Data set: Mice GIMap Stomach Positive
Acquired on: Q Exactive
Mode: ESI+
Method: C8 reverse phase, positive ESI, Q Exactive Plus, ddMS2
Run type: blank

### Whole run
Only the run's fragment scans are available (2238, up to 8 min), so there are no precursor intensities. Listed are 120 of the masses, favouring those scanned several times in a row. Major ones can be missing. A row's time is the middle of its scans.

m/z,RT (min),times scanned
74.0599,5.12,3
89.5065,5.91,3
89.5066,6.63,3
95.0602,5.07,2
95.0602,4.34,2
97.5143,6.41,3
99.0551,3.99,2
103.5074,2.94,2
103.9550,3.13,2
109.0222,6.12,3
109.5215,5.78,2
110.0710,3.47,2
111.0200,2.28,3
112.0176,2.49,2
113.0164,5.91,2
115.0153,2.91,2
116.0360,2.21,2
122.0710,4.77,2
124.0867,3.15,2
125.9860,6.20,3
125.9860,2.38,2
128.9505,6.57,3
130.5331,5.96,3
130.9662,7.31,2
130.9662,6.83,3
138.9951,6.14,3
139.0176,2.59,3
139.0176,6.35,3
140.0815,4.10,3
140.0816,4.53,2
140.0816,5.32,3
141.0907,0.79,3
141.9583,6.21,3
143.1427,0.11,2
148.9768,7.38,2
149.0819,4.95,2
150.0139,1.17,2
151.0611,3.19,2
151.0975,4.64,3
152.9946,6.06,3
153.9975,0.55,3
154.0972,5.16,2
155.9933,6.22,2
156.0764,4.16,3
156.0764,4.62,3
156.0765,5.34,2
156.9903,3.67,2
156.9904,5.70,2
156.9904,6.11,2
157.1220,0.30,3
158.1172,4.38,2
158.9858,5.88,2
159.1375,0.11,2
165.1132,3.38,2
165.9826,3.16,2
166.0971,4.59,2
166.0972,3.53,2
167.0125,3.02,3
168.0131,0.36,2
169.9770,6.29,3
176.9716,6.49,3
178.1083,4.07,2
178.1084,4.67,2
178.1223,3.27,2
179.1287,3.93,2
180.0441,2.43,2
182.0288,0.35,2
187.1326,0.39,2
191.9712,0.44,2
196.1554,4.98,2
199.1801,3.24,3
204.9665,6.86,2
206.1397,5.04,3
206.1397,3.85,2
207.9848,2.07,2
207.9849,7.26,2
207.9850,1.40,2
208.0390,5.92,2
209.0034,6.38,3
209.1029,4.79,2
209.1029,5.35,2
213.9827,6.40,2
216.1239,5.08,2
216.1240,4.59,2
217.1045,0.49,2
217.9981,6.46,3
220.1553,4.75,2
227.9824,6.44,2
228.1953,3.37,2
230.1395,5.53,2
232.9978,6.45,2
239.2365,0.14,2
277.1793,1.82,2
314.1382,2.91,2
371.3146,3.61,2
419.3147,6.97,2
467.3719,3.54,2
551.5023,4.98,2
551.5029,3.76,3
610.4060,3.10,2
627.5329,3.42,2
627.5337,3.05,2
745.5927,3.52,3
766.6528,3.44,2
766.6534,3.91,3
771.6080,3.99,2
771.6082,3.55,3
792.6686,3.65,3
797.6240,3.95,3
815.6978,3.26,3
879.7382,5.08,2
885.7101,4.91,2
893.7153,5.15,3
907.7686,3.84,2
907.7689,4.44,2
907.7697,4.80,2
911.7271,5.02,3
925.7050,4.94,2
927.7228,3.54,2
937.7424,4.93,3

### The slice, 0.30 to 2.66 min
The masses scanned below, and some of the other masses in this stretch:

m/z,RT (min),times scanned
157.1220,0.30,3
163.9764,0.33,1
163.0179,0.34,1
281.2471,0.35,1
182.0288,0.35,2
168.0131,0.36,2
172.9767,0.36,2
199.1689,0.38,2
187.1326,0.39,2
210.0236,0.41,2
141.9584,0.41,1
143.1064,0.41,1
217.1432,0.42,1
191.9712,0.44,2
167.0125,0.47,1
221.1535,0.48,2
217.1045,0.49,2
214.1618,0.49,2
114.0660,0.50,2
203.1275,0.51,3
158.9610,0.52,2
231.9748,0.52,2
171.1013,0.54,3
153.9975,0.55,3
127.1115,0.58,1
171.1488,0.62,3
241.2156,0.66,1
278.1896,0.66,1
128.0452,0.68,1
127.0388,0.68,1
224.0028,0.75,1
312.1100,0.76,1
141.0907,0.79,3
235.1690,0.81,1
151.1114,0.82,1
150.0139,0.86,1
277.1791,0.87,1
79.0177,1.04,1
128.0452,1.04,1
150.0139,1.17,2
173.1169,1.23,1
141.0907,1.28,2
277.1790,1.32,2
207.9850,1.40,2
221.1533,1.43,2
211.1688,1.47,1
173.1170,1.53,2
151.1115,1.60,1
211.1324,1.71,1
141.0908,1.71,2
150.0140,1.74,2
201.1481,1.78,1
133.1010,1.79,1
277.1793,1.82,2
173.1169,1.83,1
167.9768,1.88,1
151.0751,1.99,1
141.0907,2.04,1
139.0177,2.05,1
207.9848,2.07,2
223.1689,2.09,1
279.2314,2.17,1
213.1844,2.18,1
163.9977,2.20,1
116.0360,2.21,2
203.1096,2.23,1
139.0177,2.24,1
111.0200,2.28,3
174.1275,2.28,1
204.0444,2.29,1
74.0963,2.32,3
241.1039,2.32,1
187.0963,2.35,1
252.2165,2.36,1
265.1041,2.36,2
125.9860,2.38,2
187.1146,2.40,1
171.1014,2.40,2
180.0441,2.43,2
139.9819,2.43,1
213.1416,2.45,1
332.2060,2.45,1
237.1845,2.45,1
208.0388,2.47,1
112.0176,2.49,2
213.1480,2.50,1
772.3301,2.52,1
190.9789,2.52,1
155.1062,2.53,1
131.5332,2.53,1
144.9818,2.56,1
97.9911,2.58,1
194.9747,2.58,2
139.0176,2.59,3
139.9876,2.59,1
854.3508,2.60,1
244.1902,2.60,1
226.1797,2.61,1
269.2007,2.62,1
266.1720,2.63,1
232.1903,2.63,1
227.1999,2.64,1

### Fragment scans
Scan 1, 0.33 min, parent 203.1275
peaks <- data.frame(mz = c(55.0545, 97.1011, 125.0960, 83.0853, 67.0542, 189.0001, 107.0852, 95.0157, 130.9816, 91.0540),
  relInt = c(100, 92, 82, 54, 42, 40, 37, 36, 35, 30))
Ion C10H19O4+, likely [M+H]+ of C10H18O4; structure open.
Peak formulas, by exact mass:
  55.0545 C4H7+ (C6H12O4 lost)
  67.0542 C5H7+ (C5H12O4 lost)
  83.0853 C6H11+ (C4H8O4 lost)
  91.0540 C7H7+
  97.1011 C7H13+ (C3H6O4 lost)
  107.0852 C8H11+
  125.0960 C8H13O+ (C2H6O3 lost)
Structure candidates for C10H18O4 [M+H]+, most likely first:
  COC(=O)CCCCCCCC(=O)O 0.25
  Sebacic acid, O=C(O)CCCCCCCCC(=O)O 0.21
  none of these 0.54

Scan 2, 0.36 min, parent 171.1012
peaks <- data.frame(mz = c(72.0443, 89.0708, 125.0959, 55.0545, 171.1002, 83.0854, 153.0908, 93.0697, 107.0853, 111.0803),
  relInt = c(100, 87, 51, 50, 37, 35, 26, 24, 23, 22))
Ion C9H15O3+, likely [M+H]+ of C9H14O3; structure open.
Peak formulas, by exact mass:
  55.0545 C4H7+ (C5H8O3 lost)
  83.0854 C6H11+ (C3H4O3 lost)
  93.0697 C7H9+ (C2H6O3 lost)
  107.0853 C8H11+ (CH2O2 + H2O lost)
  111.0803 C7H11O+ (C2H4O2 lost)
  125.0959 C8H13O+ (CH2O2 lost)
  153.0908 C9H13O2+ (H2O lost)
  171.1002 C9H15O3+ (precursor)

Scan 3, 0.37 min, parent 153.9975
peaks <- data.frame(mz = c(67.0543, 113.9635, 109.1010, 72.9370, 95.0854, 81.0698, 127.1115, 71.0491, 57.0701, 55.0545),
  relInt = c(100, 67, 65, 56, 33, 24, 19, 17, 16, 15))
Reads as inorganic or metal-containing ion. This scan alone may not settle the call.

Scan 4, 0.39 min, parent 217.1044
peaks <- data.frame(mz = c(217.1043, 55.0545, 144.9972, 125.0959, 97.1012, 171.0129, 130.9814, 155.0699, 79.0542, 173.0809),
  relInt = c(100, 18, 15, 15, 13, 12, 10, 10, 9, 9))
Ion formula probably C8H18NaO5+. The call may need more than this one scan.
Peak formulas, by exact mass:
  55.0545 C4H7+
  79.0542 C6H7+
  97.1012 C7H13+
  125.0959 C8H13O+
  217.1043 C8H18NaO5+ (precursor)

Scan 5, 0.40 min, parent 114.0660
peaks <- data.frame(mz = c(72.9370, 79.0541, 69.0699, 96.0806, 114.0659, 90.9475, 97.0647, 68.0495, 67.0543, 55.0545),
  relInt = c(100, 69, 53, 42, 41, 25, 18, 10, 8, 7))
Ion formula C4H8N3O+; adduct and structure open.

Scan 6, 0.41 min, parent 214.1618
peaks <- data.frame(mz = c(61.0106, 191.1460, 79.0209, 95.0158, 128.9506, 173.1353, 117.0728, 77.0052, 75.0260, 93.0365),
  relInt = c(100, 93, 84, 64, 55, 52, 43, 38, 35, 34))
Ion formula probably C12H24NS+. The call may need more than this one scan. Some main peaks are unassigned, so the spectrum may be mixed.

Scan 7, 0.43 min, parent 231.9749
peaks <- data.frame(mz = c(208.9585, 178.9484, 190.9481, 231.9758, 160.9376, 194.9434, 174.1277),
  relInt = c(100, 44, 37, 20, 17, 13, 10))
Reads as inorganic or metal-containing ion.

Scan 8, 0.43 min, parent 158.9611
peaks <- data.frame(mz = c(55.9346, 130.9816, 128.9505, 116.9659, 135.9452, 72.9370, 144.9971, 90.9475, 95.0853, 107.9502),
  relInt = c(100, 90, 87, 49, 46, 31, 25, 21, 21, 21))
Reads as inorganic or metal-containing ion.

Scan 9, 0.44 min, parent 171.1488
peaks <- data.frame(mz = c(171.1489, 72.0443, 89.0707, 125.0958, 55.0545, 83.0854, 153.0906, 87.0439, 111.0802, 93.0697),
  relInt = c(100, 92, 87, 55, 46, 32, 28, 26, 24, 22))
[M+H]+ of C9H18N2O; best candidate, uncertain: 3-Cyclohexyl-1,1-dimethylurea, CN(C)C(=O)NC1CCCCC1.
Peak formulas, by exact mass:
  55.0545 C4H7+ (C5H12N2O lost)
  72.0443 C3H6NO+ (C6H13N lost)
  83.0854 C6H11+ (C3H8N2O lost)
  89.0707 C3H9N2O+ (C6H10 lost)
  93.0697 C7H9+
  111.0802 C7H11O+ (C2H8N2 lost)
  125.0958 C8H13O+ (CH6N2 lost)
  171.1489 C9H19N2O+ (precursor)
Structure candidates for C9H18N2O [M+H]+, most likely first:
  3-Cyclohexyl-1,1-dimethylurea, CN(C)C(=O)NC1CCCCC1 0.55
  N,N,4,4,6-pentamethyl-5,6-dihydro-1,3-oxazin-2-amine, CC1CC(C)(C)N=C(N(C)C)O1 0.05
  none of these 0.40

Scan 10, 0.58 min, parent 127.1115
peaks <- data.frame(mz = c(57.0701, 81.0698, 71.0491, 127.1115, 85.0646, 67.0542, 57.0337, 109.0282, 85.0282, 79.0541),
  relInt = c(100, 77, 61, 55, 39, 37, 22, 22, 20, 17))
Ion C8H15O+, likely [M+H]+ of C8H14O; structure open.
Peak formulas, by exact mass:
  57.0337 C3H5O+ (C5H10 lost)
  57.0701 C4H9+ (C4H6O lost)
  67.0542 C5H7+ (C3H8O lost)
  71.0491 C4H7O+ (C4H8 lost)
  79.0541 C6H7+
  81.0698 C6H9+ (C2H6O lost)
  85.0646 C5H9O+ (C3H6 lost)
  127.1115 C8H15O+ (precursor)
Structure candidates for C8H14O [M+H]+, most likely first:
  Oct-1-en-3-one, C=CC(=O)CCCCC 0.27
  3-ethenylhex-1-en-3-ol, C=CC(O)(C=C)CCC 0.05
  octa-1,5-dien-4-ol, C=CCC(O)C=CCC 0.04
  4-methylhepta-1,6-dien-4-ol, C=CCC(C)(O)CC=C 0.04
  none of these 0.60

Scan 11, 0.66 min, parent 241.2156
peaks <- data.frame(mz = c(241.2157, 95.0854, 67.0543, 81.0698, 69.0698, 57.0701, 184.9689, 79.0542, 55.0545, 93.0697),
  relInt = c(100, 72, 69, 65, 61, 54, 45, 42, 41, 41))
Ion formula C15H29O2+; adduct and structure open.
Peak formulas, by exact mass:
  55.0545 C4H7+ (C11H22O2 lost)
  57.0701 C4H9+ (C11H20O2 lost)
  67.0543 C5H7+ (C10H22O2 lost)
  69.0698 C5H9+ (C10H20O2 lost)
  79.0542 C6H7+
  81.0698 C6H9+ (C9H20O2 lost)
  93.0697 C7H9+
  95.0854 C7H11+ (C8H18O2 lost)
  241.2157 C15H29O2+ (precursor)

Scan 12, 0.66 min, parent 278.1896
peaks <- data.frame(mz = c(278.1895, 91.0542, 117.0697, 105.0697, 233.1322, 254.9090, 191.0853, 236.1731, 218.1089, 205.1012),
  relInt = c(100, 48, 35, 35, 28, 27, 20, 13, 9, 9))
Ion formula C20H24N+; adduct and structure open. Class: Dibenzocycloheptenes.
Peak formulas, by exact mass:
  91.0542 C7H7+ (C13H17N lost)
  105.0697 C8H9+ (C12H15N lost)
  117.0697 C9H9+ (C11H15N lost)
  191.0853 C15H11+ (C5H13N lost)
  205.1012 C16H13+ (C4H11N lost)
  218.1089 C17H14+•
  233.1322 C18H17+ (C2H7N lost)
  278.1895 C20H24N+ (precursor)

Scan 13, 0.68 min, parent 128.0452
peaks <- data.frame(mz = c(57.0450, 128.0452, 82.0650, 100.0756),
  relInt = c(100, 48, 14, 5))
Ion C4H6N3O2+, likely [M+H]+ of C4H5N3O2; structure open.
Peak formulas, by exact mass:
  57.0450 C2H5N2+ (C2HNO2 lost)
  128.0452 C4H6N3O2+ (precursor)
Structure candidates for C4H5N3O2 [M+H]+, most likely first:
  5-Aminouracil, Nc1c[nH]c(=O)[nH]c1=O 0.17
  5-imino-1-methylimidazolidine-2,4-dione, CN1C(=N)C(=O)NC1=O 0.09
  6-Azathymine, Cc1n[nH]c(=O)[nH]c1=O 0.05
  2-methyliminoimidazolidine-4,5-dione, CN=C1NC(=O)C(=O)N1 0.04
  none of these 0.65

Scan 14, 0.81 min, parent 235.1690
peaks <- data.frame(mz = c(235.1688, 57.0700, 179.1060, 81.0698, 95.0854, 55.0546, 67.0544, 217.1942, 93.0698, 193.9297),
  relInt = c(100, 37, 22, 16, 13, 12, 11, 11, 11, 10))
Ion C15H23O2+, likely [M+H]+ of C15H22O2; structure open.
Peak formulas, by exact mass:
  55.0546 C4H7+ (C11H16O2 lost)
  57.0700 C4H9+ (C11H14O2 lost)
  67.0544 C5H7+ (C10H16O2 lost)
  81.0698 C6H9+ (C9H14O2 lost)
  93.0698 C7H9+ (C8H14O2 lost)
  95.0854 C7H11+ (C8H12O2 lost)
  179.1060 C11H15O2+ (C4H8 lost)
  235.1688 C15H23O2+ (precursor)
Structure candidates for C15H22O2 [M+H]+, most likely first:
  3,5-Ditert-butyl-4-hydroxybenzaldehyde, CC(C)(C)c1cc(C=O)cc(C(C)(C)C)c1O 0.05
  3,5-Di-tert-butylsalicylaldehyde, CC(C)(C)c1cc(C=O)c(O)c(C(C)(C)C)c1 0.05
  3,5-Di-tert-butylbenzoic acid, CC(C)(C)c1cc(C(=O)O)cc(C(C)(C)C)c1 0.04
  none of these 0.86

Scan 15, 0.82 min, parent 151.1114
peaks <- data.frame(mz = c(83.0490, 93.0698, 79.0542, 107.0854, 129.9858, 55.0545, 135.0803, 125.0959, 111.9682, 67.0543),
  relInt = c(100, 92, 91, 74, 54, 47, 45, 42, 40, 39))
Ion formula C10H15O+; adduct and structure open.
Peak formulas, by exact mass:
  55.0545 C4H7+ (C6H8O lost)
  67.0543 C5H7+ (C5H8O lost)
  79.0542 C6H7+ (C4H8O lost)
  83.0490 C5H7O+ (C5H8 lost)
  93.0698 C7H9+ (C3H6O lost)
  107.0854 C8H11+ (C2H4O lost)
  125.0959 C8H13O+ (C2H2 lost)
  135.0803 C9H11O+ (CH4 lost)

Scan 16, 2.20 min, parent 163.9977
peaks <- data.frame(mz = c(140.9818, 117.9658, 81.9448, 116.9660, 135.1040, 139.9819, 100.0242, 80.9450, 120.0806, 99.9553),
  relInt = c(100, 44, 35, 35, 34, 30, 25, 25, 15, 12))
Reads as inorganic or metal-containing ion.

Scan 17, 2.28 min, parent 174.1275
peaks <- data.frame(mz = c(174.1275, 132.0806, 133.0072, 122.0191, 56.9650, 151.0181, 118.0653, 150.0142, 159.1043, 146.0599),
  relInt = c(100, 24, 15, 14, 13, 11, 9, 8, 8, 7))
Ion C12H16N+, likely [M+H]+ of C12H15N; structure open.

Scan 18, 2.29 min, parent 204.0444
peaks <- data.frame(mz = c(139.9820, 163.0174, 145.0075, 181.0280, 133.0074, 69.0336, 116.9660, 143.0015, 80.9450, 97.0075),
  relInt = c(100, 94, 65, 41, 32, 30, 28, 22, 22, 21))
Ion formula C14H6NO+; adduct and structure open. May be an in-source fragment.

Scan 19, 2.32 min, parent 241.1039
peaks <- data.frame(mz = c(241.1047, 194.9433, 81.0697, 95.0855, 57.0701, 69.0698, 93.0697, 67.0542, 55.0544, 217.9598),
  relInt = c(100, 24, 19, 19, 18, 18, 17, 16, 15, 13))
Ion formula probably C10H18NaO5+.
Peak formulas, by exact mass:
  55.0544 C4H7+ (C6H11NaO5 lost)
  57.0701 C4H9+ (C6H9NaO5 lost)
  67.0542 C5H7+ (C5H11NaO5 lost)
  69.0698 C5H9+ (C5H9NaO5 lost)
  81.0697 C6H9+ (C4H9NaO5 lost)
  93.0697 C7H9+
  95.0855 C7H11+ (C3H7NaO5 lost)
  241.1047 C10H18NaO5+ (precursor)

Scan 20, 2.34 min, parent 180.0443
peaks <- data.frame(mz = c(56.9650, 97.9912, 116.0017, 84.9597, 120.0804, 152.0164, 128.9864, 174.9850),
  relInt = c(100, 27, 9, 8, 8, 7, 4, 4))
Likely calcium adduct ion: CaC6H10N3O+.

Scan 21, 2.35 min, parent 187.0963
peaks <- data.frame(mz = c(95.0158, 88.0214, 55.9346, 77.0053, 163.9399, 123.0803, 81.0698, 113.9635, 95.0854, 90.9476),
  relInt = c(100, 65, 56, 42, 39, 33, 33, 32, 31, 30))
Ion formula probably C9H15O4+. The call may need more than this one scan. Some main peaks are unassigned, so the spectrum may be mixed.

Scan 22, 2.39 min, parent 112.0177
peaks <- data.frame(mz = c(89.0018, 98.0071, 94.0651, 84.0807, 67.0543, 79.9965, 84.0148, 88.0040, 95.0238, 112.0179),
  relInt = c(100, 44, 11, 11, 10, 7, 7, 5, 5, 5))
No formula scored well. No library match.

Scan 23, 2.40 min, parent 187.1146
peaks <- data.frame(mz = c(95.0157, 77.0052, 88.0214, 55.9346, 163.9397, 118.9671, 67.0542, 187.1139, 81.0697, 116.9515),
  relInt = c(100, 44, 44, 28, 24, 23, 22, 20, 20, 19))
Ion formula probably C10H19OS+. The call may need more than this one scan. Some main peaks are unassigned, so the spectrum may be mixed.

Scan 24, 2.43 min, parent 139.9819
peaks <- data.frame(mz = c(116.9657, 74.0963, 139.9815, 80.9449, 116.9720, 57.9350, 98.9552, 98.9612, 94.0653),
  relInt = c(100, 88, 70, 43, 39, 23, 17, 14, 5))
Reads as inorganic or metal-containing ion.

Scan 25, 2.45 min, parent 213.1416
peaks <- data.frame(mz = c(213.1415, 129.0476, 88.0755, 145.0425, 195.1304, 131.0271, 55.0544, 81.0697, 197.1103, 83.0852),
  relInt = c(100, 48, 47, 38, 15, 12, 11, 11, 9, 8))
Mass differences fit H2O to 195.1304. By mass alone: 83.0852 C6H11+, 81.0697 C6H9+, 55.0544 C4H7+. No formula scored well. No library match.

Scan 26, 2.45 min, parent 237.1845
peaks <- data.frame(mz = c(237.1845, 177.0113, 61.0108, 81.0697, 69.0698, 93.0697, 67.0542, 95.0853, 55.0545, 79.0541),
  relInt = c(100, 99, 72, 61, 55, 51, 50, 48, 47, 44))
Ion formula C15H25O2+; adduct and structure open.
Peak formulas, by exact mass:
  55.0545 C4H7+ (C11H18O2 lost)
  67.0542 C5H7+ (C10H18O2 lost)
  69.0698 C5H9+ (C10H16O2 lost)
  79.0541 C6H7+ (C9H18O2 lost)
  81.0697 C6H9+ (C9H16O2 lost)
  93.0697 C7H9+ (C8H16O2 lost)
  95.0853 C7H11+ (C8H14O2 lost)
  237.1845 C15H25O2+ (precursor)

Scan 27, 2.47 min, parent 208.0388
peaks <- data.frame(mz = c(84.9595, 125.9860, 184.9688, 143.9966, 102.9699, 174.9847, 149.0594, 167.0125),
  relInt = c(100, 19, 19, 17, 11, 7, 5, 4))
Likely calcium adduct ion: CaC7H10N3O2+.

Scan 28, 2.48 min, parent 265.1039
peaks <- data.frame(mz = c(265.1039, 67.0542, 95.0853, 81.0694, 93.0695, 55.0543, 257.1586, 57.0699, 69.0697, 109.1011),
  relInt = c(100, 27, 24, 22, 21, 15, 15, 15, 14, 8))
Ion formula probably C12H18NaO5+. This ion alone may not settle the call.
Peak formulas, by exact mass:
  55.0543 C4H7+
  57.0699 C4H9+
  67.0542 C5H7+ (C7H11NaO5 lost)
  69.0697 C5H9+ (C7H9NaO5 lost)
  81.0694 C6H9+ (C6H9NaO5 lost)
  93.0695 C7H9+ (C5H9NaO5 lost)
  95.0853 C7H11+ (C5H7NaO5 lost)
  109.1011 C8H13+ (C4H5NaO5 lost)
  265.1039 C12H18NaO5+ (precursor)

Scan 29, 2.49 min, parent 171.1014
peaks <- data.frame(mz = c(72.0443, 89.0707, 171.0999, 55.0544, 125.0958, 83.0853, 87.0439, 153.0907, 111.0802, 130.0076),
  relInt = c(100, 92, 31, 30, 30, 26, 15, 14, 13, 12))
Ion C9H15O3+, likely [M+H]+ of C9H14O3; structure open.

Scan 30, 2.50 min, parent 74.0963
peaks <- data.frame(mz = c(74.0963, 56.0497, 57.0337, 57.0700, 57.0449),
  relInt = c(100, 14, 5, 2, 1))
Ion formula probably C4H12N+.

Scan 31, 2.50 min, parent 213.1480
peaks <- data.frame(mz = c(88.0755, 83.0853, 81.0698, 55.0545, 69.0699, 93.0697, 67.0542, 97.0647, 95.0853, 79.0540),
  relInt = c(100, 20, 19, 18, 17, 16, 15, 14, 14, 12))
Ion formula C12H21O3+; adduct and structure open.
Peak formulas, by exact mass:
  55.0545 C4H7+ (C8H14O3 lost)
  67.0542 C5H7+ (C7H14O3 lost)
  69.0699 C5H9+ (C7H12O3 lost)
  79.0540 C6H7+ (C6H14O3 lost)
  81.0698 C6H9+ (C6H12O3 lost)
  83.0853 C6H11+ (C6H10O3 lost)
  93.0697 C7H9+ (C5H12O3 lost)
  95.0853 C7H11+ (C5H10O3 lost)
  97.0647 C6H9O+ (C6H12O2 lost)

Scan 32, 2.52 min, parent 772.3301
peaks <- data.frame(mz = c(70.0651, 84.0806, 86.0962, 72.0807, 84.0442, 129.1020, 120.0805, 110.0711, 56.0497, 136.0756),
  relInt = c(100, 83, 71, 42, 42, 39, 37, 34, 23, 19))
By mass alone: 136.0756 C8H10NO+, 129.1020 C6H13N2O+, 120.0805 C8H10N+, 110.0711 C5H8N3+, 86.0962 C5H12N+, 84.0806 C5H10N+, 84.0442 C4H6NO+, 72.0807 C4H10N+, 70.0651 C4H8N+, 56.0497 C3H6N+. Possible markers: 136.0756 (tyrosine immonium), 120.0805 (phenylalanine immonium), 110.0711 (histidine immonium). No formula scored well. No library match.

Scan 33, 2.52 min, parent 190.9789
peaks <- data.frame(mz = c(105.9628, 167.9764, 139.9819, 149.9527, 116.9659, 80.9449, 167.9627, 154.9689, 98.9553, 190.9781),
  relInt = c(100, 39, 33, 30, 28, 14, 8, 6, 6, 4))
Reads as inorganic or metal-containing ion.

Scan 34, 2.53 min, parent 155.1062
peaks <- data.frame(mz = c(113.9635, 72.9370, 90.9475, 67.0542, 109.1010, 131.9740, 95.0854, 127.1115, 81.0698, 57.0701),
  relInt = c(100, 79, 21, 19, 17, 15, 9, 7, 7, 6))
Ion C9H15O2+, likely [M+H]+ of C9H14O2; structure open. Some main peaks are unassigned, so the spectrum may be mixed.

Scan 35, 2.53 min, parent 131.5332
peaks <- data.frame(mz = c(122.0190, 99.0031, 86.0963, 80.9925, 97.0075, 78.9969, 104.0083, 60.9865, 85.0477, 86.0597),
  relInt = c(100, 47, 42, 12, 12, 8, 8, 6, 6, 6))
No formula scored well. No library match.

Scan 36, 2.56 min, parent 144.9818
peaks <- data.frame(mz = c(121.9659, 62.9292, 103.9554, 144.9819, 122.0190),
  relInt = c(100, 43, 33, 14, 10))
Reads as inorganic or metal-containing ion.

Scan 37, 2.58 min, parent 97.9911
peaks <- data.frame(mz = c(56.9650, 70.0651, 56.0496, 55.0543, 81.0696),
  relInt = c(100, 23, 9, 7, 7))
No formula scored well. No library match.

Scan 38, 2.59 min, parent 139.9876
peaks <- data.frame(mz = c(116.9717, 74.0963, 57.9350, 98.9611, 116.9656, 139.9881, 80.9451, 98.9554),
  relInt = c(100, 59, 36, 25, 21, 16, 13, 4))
Reads as inorganic or metal-containing ion.

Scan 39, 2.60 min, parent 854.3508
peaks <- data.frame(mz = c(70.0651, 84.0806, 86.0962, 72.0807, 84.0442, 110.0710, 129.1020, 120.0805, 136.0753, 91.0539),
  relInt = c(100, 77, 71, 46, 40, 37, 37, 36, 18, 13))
By mass alone: 136.0753 C8H10NO+, 129.1020 C6H13N2O+, 120.0805 C8H10N+, 110.0710 C5H8N3+, 91.0539 C7H7+, 86.0962 C5H12N+, 84.0806 C5H10N+, 84.0442 C4H6NO+, 72.0807 C4H10N+, 70.0651 C4H8N+. Possible markers: 136.0753 (tyrosine immonium), 120.0805 (phenylalanine immonium), 110.0710 (histidine immonium). No formula scored well. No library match.

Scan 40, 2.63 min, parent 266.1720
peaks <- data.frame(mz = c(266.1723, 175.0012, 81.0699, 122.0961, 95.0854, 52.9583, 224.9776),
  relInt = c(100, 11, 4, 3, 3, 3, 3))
Ion formula C13H25NNaO3+; adduct and structure open. This ion alone may not settle the call.

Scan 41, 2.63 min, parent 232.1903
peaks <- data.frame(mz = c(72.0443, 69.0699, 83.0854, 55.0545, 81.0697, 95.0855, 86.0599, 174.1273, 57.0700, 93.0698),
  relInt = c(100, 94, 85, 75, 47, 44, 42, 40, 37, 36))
Ion C12H26NO3+, likely [M+H]+ of C12H25NO3; structure open.
Peak formulas, by exact mass:
  55.0545 C4H7+ (C8H19NO3 lost)
  57.0700 C4H9+ (C8H17NO3 lost)
  69.0699 C5H9+ (C7H17NO3 lost)
  72.0443 C3H6NO+ (C9H20O2 lost)
  81.0697 C6H9+
  83.0854 C6H11+ (C6H15NO3 lost)
  86.0599 C4H8NO+ (C8H18O2 lost)
  93.0698 C7H9+
  95.0855 C7H11+

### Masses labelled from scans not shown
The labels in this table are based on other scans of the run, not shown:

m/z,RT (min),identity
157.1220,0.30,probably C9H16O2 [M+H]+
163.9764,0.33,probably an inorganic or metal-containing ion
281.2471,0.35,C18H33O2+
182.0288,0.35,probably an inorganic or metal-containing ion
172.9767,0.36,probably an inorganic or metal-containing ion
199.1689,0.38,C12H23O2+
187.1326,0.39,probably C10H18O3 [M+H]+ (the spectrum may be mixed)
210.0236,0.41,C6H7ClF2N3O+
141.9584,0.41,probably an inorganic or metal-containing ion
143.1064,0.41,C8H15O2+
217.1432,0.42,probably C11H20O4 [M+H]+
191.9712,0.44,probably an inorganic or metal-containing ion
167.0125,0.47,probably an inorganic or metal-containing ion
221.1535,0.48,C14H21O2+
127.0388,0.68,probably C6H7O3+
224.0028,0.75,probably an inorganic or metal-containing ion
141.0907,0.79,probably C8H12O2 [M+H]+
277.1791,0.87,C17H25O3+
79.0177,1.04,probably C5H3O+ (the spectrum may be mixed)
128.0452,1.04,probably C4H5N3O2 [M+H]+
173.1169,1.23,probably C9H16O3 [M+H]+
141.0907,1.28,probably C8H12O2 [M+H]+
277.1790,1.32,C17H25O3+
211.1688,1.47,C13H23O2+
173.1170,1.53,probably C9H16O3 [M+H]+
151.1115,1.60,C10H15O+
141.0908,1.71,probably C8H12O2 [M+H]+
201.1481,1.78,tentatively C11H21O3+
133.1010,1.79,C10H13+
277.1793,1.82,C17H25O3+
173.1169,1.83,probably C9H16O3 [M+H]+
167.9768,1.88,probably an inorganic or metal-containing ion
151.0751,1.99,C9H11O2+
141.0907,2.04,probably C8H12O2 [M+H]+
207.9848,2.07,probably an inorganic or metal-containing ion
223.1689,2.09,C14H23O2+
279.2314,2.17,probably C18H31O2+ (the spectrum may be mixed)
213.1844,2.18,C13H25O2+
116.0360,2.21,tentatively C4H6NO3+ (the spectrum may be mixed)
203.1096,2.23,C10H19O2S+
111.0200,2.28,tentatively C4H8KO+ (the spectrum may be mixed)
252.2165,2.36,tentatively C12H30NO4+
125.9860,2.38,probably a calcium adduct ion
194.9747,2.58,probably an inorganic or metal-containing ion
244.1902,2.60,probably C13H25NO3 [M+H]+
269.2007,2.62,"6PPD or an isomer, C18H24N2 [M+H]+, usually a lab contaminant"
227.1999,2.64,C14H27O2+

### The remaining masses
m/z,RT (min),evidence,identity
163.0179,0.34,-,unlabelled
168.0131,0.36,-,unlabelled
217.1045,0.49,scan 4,tentatively C8H18NaO5+
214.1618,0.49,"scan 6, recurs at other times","tentatively C12H24NS+ (the spectrum may be mixed) (perhaps background, or a peak's tail)"
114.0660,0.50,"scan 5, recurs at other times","probably C4H8N3O+ (perhaps background, or a peak's tail)"
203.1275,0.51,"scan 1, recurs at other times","probably C10H18O4 [M+H]+ (perhaps background, or a peak's tail)"
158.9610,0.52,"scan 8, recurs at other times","probably an inorganic or metal-containing ion (perhaps background, or a peak's tail)"
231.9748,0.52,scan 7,probably an inorganic or metal-containing ion
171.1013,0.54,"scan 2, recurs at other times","probably C9H14O3 [M+H]+ (perhaps background, or a peak's tail)"
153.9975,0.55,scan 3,probably an inorganic or metal-containing ion
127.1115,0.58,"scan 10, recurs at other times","probably C8H14O [M+H]+ (perhaps background, or a peak's tail)"
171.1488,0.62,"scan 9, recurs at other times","tentatively 3-Cyclohexyl-1,1-dimethylurea, C9H18N2O [M+H]+ (perhaps background, or a peak's tail)"
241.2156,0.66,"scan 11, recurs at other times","C15H29O2+ (perhaps background, or a peak's tail)"
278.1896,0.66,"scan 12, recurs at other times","C20H24N+ (perhaps background, or a peak's tail)"
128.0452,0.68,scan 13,probably C4H5N3O2 [M+H]+
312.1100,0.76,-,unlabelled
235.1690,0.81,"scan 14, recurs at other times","probably C15H22O2 [M+H]+ (perhaps background, or a peak's tail)"
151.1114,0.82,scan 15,C10H15O+
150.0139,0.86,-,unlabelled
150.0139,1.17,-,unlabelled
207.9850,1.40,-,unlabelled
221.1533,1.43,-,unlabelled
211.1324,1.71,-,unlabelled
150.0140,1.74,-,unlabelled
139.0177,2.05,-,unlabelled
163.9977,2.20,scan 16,probably an inorganic or metal-containing ion
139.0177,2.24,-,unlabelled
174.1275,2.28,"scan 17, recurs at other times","probably C12H15N [M+H]+ (perhaps background, or a peak's tail)"
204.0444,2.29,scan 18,probably C14H6NO+
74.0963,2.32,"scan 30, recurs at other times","tentatively C4H12N+ (perhaps background, or a peak's tail)"
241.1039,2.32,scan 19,tentatively C10H18NaO5+
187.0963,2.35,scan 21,tentatively C9H15O4+ (the spectrum may be mixed)
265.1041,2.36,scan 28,tentatively C12H18NaO5+
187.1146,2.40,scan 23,tentatively C10H19OS+ (the spectrum may be mixed)
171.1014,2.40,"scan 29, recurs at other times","probably C9H14O3 [M+H]+ (perhaps background, or a peak's tail)"
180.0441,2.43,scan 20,probably a calcium adduct ion
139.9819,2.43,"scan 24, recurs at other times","probably an inorganic or metal-containing ion (perhaps background, or a peak's tail)"
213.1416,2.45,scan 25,unlabelled
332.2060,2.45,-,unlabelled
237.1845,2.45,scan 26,C15H25O2+
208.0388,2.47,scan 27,probably a calcium adduct ion
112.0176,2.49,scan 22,unlabelled
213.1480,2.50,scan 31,C12H21O3+
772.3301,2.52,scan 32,unlabelled
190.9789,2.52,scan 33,probably an inorganic or metal-containing ion
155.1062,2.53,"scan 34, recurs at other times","probably C9H14O2 [M+H]+ (the spectrum may be mixed) (perhaps background, or a peak's tail)"
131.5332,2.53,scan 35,unlabelled
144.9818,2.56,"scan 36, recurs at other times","probably an inorganic or metal-containing ion (perhaps background, or a peak's tail)"
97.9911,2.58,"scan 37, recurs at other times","unlabelled (perhaps background, or a peak's tail)"
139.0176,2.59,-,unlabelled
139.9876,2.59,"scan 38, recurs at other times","probably an inorganic or metal-containing ion (perhaps background, or a peak's tail)"
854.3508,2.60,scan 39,unlabelled
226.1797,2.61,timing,probably [M+H-H2O]+ of the molecule that gives 244.1902 (C13H25NO3)
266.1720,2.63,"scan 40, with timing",probably [M+Na]+ of the molecule that gives 244.1902 (C13H25NO3)
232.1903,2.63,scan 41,probably C12H25NO3 [M+H]+

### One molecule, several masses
- At 2.60 min, 3 masses probably come from one molecule, C13H25NO3: 244.1902 [M+H]+, 266.1720 [M+Na]+ and 226.1797 [M+H-H2O]+.